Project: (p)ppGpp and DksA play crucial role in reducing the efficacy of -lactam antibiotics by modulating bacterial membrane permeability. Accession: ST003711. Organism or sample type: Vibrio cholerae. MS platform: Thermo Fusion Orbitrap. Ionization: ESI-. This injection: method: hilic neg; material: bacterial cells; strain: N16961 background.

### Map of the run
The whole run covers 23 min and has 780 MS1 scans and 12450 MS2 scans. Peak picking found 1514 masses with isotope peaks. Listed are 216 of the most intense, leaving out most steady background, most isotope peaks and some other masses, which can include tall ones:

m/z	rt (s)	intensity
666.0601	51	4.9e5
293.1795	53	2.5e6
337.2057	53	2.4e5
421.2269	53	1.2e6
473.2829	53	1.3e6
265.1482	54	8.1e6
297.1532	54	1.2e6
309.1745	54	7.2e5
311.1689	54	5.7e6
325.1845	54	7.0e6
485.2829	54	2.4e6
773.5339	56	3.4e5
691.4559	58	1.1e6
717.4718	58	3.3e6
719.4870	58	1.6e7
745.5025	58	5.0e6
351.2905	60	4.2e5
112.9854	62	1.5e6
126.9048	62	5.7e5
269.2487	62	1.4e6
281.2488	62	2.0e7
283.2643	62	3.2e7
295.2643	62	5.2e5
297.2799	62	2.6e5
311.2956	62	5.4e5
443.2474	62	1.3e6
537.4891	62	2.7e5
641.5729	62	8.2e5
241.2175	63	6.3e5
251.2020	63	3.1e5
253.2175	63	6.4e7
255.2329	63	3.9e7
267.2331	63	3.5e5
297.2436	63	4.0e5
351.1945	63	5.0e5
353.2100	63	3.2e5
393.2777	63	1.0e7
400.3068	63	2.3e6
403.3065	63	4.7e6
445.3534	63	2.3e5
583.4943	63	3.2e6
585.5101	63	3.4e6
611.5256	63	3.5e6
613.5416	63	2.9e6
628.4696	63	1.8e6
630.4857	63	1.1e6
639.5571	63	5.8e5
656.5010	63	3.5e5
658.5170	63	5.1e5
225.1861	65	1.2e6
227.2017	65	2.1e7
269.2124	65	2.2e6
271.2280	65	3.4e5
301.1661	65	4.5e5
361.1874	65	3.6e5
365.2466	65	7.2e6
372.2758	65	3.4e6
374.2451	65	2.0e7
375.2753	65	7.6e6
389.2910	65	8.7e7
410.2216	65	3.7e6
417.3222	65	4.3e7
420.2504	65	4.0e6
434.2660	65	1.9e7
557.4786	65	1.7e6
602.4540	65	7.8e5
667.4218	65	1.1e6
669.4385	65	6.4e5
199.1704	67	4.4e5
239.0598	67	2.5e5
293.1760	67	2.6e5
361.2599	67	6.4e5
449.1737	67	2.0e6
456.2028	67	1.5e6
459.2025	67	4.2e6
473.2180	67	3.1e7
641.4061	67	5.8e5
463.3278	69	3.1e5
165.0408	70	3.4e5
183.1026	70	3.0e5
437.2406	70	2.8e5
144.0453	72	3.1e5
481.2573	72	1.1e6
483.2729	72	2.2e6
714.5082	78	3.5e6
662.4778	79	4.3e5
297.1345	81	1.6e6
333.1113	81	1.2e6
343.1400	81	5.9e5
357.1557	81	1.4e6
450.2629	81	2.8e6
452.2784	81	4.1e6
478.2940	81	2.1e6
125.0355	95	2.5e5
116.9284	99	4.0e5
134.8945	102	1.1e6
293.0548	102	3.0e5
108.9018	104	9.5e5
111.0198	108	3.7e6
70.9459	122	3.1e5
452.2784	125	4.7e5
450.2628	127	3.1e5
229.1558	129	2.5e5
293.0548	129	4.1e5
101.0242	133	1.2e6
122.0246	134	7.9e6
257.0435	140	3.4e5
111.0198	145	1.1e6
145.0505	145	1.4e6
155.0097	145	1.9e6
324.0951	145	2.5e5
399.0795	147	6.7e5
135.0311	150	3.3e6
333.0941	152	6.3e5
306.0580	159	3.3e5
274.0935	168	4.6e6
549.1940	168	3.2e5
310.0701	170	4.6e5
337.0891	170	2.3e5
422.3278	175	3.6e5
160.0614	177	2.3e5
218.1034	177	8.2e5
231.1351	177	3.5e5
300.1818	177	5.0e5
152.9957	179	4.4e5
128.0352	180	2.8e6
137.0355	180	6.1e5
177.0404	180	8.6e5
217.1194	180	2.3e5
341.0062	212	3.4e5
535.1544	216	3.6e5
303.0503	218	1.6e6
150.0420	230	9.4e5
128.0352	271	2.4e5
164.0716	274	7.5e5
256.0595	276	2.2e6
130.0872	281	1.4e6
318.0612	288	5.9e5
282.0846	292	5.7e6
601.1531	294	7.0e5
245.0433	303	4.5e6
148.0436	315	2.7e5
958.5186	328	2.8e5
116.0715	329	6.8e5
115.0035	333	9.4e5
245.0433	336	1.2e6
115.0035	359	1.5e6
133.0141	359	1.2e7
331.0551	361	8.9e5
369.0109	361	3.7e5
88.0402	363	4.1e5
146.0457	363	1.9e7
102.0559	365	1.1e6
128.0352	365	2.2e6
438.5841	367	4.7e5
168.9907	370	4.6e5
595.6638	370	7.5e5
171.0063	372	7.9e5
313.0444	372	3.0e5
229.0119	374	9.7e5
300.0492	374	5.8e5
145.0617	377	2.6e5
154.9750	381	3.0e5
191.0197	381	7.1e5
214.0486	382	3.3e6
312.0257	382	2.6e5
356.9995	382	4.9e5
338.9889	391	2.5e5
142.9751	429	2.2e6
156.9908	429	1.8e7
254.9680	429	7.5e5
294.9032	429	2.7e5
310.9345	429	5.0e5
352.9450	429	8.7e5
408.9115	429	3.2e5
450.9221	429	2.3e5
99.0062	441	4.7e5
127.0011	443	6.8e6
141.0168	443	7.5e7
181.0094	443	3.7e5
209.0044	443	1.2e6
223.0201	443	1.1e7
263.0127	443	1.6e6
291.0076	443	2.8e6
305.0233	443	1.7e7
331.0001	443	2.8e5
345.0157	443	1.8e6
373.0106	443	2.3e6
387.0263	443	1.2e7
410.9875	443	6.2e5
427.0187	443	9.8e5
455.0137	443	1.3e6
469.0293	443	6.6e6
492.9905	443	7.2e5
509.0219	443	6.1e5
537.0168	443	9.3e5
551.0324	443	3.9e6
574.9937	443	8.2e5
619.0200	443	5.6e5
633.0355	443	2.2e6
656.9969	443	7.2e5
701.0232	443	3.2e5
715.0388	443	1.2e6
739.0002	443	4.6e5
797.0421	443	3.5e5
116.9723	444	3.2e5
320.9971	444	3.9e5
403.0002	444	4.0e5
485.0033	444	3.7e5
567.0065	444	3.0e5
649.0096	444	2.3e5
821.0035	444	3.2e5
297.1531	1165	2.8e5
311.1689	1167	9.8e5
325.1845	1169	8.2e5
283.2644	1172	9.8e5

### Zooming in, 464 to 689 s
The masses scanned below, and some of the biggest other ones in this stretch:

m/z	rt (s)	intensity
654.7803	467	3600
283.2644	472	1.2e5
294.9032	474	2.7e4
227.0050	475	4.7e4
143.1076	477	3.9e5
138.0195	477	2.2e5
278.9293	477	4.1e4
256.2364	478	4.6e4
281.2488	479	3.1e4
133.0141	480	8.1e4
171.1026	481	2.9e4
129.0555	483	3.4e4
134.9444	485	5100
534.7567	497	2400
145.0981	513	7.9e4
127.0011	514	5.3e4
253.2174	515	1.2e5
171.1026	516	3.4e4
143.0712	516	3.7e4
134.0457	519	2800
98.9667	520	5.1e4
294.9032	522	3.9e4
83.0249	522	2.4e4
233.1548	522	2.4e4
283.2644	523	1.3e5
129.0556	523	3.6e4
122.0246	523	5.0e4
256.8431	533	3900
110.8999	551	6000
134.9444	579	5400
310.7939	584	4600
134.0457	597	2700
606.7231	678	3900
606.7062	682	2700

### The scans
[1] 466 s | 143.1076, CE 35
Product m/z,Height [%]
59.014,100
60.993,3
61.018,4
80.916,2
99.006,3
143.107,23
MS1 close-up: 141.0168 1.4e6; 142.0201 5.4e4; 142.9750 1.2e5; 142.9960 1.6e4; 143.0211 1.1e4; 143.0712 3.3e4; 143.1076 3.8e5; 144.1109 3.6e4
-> C8H15O2-; most likely C8H16O2 as [M-H]-. No structure assigned.
Assigned peaks:
  59.014: C2H3O2- (loss of C6H12)
  143.107: C8H15O2- (precursor)
Candidates for C8H16O2 [M-H]-, with the chance of each:
  octanoate, CCCCCCCC(=O)O, p=27%
  Hexyl acetate, CCCCCCOC(C)=O, p=6%
  none of these, p=67%

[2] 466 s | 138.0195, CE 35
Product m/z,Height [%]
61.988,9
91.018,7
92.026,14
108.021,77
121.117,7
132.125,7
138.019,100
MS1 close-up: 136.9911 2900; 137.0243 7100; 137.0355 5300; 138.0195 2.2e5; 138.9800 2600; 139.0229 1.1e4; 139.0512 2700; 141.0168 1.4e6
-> Composition C6H4NO3-; not identified further.

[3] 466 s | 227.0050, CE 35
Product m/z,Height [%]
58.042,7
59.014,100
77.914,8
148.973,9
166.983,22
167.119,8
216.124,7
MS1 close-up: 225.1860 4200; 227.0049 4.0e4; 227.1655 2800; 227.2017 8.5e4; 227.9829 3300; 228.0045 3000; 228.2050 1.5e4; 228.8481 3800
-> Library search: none. No confident formula. The spectrum may be mixed.

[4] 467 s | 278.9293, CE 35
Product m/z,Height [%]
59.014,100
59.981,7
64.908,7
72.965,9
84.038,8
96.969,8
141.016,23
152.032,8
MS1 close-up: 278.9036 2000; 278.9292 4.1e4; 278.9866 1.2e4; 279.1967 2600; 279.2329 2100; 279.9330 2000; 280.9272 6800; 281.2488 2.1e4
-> Reads as salt cluster ion (C4H6O8ClNaK-).

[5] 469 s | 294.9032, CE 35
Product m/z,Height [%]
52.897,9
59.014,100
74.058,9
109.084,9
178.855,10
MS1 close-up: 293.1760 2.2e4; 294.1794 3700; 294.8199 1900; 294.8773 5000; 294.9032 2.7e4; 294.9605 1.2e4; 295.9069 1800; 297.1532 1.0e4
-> Reads as salt cluster ion (C4H6O8ClK2-). This scan alone may not settle the call.

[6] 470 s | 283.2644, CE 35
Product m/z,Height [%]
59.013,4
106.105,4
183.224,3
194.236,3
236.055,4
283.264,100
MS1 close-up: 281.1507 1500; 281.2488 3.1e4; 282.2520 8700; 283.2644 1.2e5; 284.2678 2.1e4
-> Composition C18H35O2-; not identified further.

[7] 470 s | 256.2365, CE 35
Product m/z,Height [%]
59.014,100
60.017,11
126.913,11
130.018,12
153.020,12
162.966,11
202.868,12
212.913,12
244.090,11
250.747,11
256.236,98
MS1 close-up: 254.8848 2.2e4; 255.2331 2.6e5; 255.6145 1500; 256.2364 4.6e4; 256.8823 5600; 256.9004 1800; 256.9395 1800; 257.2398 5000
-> Composition C16H31O2-; not identified further. The selected precursor is its M+1 isotope peak.

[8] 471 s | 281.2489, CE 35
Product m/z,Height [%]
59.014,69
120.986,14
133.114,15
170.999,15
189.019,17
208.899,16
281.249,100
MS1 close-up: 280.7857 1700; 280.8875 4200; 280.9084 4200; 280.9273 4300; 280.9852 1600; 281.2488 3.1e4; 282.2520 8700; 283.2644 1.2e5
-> Ion formula probably C18H33O2-.

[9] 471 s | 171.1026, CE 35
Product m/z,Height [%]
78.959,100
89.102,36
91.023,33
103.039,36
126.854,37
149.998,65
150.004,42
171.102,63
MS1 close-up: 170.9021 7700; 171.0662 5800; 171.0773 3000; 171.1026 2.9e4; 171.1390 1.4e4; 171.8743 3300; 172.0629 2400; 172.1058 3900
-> Ion formula probably C9H15O3-. Some main peaks are unassigned, so the spectrum may be mixed. The spectrum may be mixed.

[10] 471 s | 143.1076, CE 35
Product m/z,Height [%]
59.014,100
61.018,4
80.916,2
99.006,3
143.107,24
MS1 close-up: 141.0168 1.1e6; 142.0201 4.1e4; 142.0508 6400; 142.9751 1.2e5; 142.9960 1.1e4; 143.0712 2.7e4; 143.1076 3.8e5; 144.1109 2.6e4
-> C8H15O2-; most likely C8H16O2 as [M-H]-. No structure assigned.
Assigned peaks:
  59.014: C2H3O2- (loss of C6H12)
  143.107: C8H15O2- (precursor)
Candidates for C8H16O2 [M-H]-, with the chance of each:
  octanoate, CCCCCCCC(=O)O, p=27%
  Hexyl acetate, CCCCCCOC(C)=O, p=6%
  none of these, p=67%

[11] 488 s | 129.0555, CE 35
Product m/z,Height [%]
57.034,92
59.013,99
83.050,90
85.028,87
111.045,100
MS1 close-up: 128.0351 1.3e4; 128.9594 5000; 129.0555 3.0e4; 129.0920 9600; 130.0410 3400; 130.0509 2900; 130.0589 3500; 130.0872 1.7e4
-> Composition C6H9O3-; not identified further.
Assigned peaks:
  57.034: C3H5O- (loss of C3H4O2)
  59.013: C2H3O2- (loss of C4H6O)
  83.050: C5H7O- (loss of CH2O2)
  85.028: C4H5O2- (loss of C2H4O)
  111.045: C6H7O2- (loss of H2O)

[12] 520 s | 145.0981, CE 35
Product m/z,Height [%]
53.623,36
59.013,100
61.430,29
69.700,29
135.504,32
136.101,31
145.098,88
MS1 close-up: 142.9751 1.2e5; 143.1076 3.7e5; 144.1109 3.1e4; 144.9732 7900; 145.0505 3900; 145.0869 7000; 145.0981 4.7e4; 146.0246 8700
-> Ion formula probably C6H13N2O2-. This scan alone may not settle the call.

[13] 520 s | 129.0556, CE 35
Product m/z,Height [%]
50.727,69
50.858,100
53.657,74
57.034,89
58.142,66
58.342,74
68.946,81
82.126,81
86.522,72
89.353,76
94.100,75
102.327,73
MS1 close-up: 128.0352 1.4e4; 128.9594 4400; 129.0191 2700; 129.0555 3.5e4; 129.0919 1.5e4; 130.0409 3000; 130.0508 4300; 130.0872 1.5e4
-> Composition C6H9O3-; not identified further. Some main peaks are unassigned, so the spectrum may be mixed.

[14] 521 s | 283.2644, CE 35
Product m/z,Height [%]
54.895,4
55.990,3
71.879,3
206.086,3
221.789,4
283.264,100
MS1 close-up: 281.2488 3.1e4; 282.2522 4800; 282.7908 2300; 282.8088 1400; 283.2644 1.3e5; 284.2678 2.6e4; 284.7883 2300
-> Ion formula probably C18H35O2-.

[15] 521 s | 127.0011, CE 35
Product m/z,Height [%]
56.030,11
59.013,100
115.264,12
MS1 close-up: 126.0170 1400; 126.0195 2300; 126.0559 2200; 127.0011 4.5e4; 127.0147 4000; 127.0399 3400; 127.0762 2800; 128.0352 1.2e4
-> Ion formula probably C3H4NaO4-. This ion alone may not settle the call.
Assigned peaks:
  59.013: C2H3O2- (loss of CHNaO2)

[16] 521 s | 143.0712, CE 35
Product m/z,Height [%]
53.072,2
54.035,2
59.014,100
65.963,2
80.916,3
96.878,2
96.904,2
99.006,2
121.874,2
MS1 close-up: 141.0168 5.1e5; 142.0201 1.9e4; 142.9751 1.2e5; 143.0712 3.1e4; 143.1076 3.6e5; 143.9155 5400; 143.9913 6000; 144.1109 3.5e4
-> C7H11O3-; most likely C7H12O3 as [M-H]-. No structure assigned. This scan alone may not settle the call. The spectrum may be mixed.
Assigned peaks:
  59.014: C2H3O2- (loss of C5H8O)

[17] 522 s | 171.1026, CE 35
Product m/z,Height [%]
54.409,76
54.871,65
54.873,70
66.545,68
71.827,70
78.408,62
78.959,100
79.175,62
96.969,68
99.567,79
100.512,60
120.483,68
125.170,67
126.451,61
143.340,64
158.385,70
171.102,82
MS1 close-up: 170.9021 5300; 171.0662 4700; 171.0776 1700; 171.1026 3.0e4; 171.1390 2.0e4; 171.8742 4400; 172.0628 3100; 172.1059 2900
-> Ion formula probably C9H15O3-. This scan alone may not settle the call. Some main peaks are unassigned, so the spectrum may be mixed. The spectrum may be mixed.

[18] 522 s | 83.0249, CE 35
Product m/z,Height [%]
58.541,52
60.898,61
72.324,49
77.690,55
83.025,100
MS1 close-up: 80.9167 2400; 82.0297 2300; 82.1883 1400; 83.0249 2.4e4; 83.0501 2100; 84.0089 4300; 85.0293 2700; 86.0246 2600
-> Ion formula probably C3H3N2O-. This scan alone may not settle the call. Some main peaks are unassigned, so the spectrum may be mixed.

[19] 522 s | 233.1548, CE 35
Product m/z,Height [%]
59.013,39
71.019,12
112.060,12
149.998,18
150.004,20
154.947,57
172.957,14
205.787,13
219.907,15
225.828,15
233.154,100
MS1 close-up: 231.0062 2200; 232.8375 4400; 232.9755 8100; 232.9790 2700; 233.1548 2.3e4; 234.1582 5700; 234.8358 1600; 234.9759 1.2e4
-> Ion formula probably C15H21O2-. This scan alone may not settle the call. Some main peaks are unassigned, so the spectrum may be mixed.

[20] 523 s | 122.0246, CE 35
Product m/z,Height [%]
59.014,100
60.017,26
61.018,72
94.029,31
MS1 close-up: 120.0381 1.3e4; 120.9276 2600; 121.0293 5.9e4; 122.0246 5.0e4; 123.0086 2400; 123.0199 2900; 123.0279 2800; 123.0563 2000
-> Ion formula probably C6H4NO2-.

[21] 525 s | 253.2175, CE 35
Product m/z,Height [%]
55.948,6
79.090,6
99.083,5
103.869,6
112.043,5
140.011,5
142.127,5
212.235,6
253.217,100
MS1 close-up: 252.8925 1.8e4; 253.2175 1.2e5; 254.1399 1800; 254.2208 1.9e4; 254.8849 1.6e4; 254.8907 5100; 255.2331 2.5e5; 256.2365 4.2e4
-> Ion formula probably C16H29O2-.

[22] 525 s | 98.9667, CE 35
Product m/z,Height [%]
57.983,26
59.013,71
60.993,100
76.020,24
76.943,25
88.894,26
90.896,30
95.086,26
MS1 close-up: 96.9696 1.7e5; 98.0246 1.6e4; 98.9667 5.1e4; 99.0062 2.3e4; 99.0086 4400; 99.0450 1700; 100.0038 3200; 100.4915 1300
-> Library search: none. No confident formula.

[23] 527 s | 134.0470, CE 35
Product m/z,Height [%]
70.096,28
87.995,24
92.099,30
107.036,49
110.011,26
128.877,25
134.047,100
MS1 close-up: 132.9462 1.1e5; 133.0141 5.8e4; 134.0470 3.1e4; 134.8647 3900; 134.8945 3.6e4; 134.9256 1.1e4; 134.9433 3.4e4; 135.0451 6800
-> Composition C5H4N5-; not identified further.

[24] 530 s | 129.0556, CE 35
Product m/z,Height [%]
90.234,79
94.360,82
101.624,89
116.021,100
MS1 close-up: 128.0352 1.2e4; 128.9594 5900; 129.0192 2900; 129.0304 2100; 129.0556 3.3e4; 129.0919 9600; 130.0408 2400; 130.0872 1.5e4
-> Composition C6H9O3-; not identified further. This scan alone may not settle the call. Some main peaks are unassigned, so the spectrum may be mixed.

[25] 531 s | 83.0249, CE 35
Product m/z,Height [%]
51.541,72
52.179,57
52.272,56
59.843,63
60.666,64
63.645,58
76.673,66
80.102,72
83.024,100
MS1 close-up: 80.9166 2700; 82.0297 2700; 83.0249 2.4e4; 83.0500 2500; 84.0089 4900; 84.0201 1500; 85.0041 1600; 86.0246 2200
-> Ion formula probably C3H3N2O-. This scan alone may not settle the call. Some main peaks are unassigned, so the spectrum may be mixed.

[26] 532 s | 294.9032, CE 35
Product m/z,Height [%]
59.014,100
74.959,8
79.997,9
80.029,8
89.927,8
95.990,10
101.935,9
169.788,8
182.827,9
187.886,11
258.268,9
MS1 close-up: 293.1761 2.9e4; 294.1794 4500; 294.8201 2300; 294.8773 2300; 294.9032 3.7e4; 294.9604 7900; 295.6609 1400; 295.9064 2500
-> Reads as salt cluster ion (C4H6O8ClK2-). This scan alone may not settle the call.

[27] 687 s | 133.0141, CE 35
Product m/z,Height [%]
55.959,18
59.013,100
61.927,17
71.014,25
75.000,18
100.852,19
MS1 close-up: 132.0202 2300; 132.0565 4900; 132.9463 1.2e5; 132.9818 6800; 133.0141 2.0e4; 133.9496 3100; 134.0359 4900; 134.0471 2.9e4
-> Composition C4H5O5-; not identified further.
Assigned peaks:
  59.013: C2H3O2- (loss of C2H2O3)
  71.014: C3H3O2- (loss of CH2O3)

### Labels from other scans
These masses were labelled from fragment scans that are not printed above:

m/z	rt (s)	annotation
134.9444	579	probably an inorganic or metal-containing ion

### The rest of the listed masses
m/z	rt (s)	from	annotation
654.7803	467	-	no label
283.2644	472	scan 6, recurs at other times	probably C18H35O2- (perhaps background, or a peak's tail)
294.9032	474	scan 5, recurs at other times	probably a salt cluster ion (perhaps background, or a peak's tail)
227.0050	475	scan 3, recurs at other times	no label (perhaps background, or a peak's tail)
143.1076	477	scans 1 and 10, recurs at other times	probably C8H16O2 [M-H]- (perhaps background, or a peak's tail)
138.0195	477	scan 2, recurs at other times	probably C6H4NO3- (perhaps background, or a peak's tail)
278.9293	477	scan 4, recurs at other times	probably a salt cluster ion (perhaps background, or a peak's tail)
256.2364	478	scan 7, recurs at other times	perhaps an isotope peak of C16H31O2- (perhaps background, or a peak's tail)
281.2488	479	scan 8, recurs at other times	tentatively C18H33O2- (perhaps background, or a peak's tail)
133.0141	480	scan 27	C4H5O5-
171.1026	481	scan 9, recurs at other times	tentatively C9H15O3- (the spectrum may be mixed) (perhaps background, or a peak's tail)
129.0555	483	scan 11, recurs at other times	C6H9O3- (perhaps background, or a peak's tail)
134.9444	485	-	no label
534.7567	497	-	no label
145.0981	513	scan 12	tentatively C6H13N2O2-
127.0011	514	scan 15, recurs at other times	tentatively C3H4NaO4- (perhaps background, or a peak's tail)
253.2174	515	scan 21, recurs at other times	tentatively C16H29O2- (perhaps background, or a peak's tail)
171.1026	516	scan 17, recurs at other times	tentatively C9H15O3- (the spectrum may be mixed) (perhaps background, or a peak's tail)
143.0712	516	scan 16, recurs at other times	probably C7H12O3 [M-H]- (the spectrum may be mixed) (perhaps background, or a peak's tail)
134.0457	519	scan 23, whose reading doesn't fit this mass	no label
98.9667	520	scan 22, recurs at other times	no label (perhaps background, or a peak's tail)
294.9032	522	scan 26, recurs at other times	probably a salt cluster ion (perhaps background, or a peak's tail)
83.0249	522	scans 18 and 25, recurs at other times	tentatively C3H3N2O- (the spectrum may be mixed) (perhaps background, or a peak's tail)
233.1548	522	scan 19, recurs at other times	tentatively C15H21O2- (the spectrum may be mixed) (perhaps background, or a peak's tail)
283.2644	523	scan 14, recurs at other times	tentatively C18H35O2- (perhaps background, or a peak's tail)
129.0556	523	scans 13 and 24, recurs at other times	probably C6H9O3- (the spectrum may be mixed) (perhaps background, or a peak's tail)
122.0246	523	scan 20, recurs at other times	tentatively C6H4NO2- (perhaps background, or a peak's tail)
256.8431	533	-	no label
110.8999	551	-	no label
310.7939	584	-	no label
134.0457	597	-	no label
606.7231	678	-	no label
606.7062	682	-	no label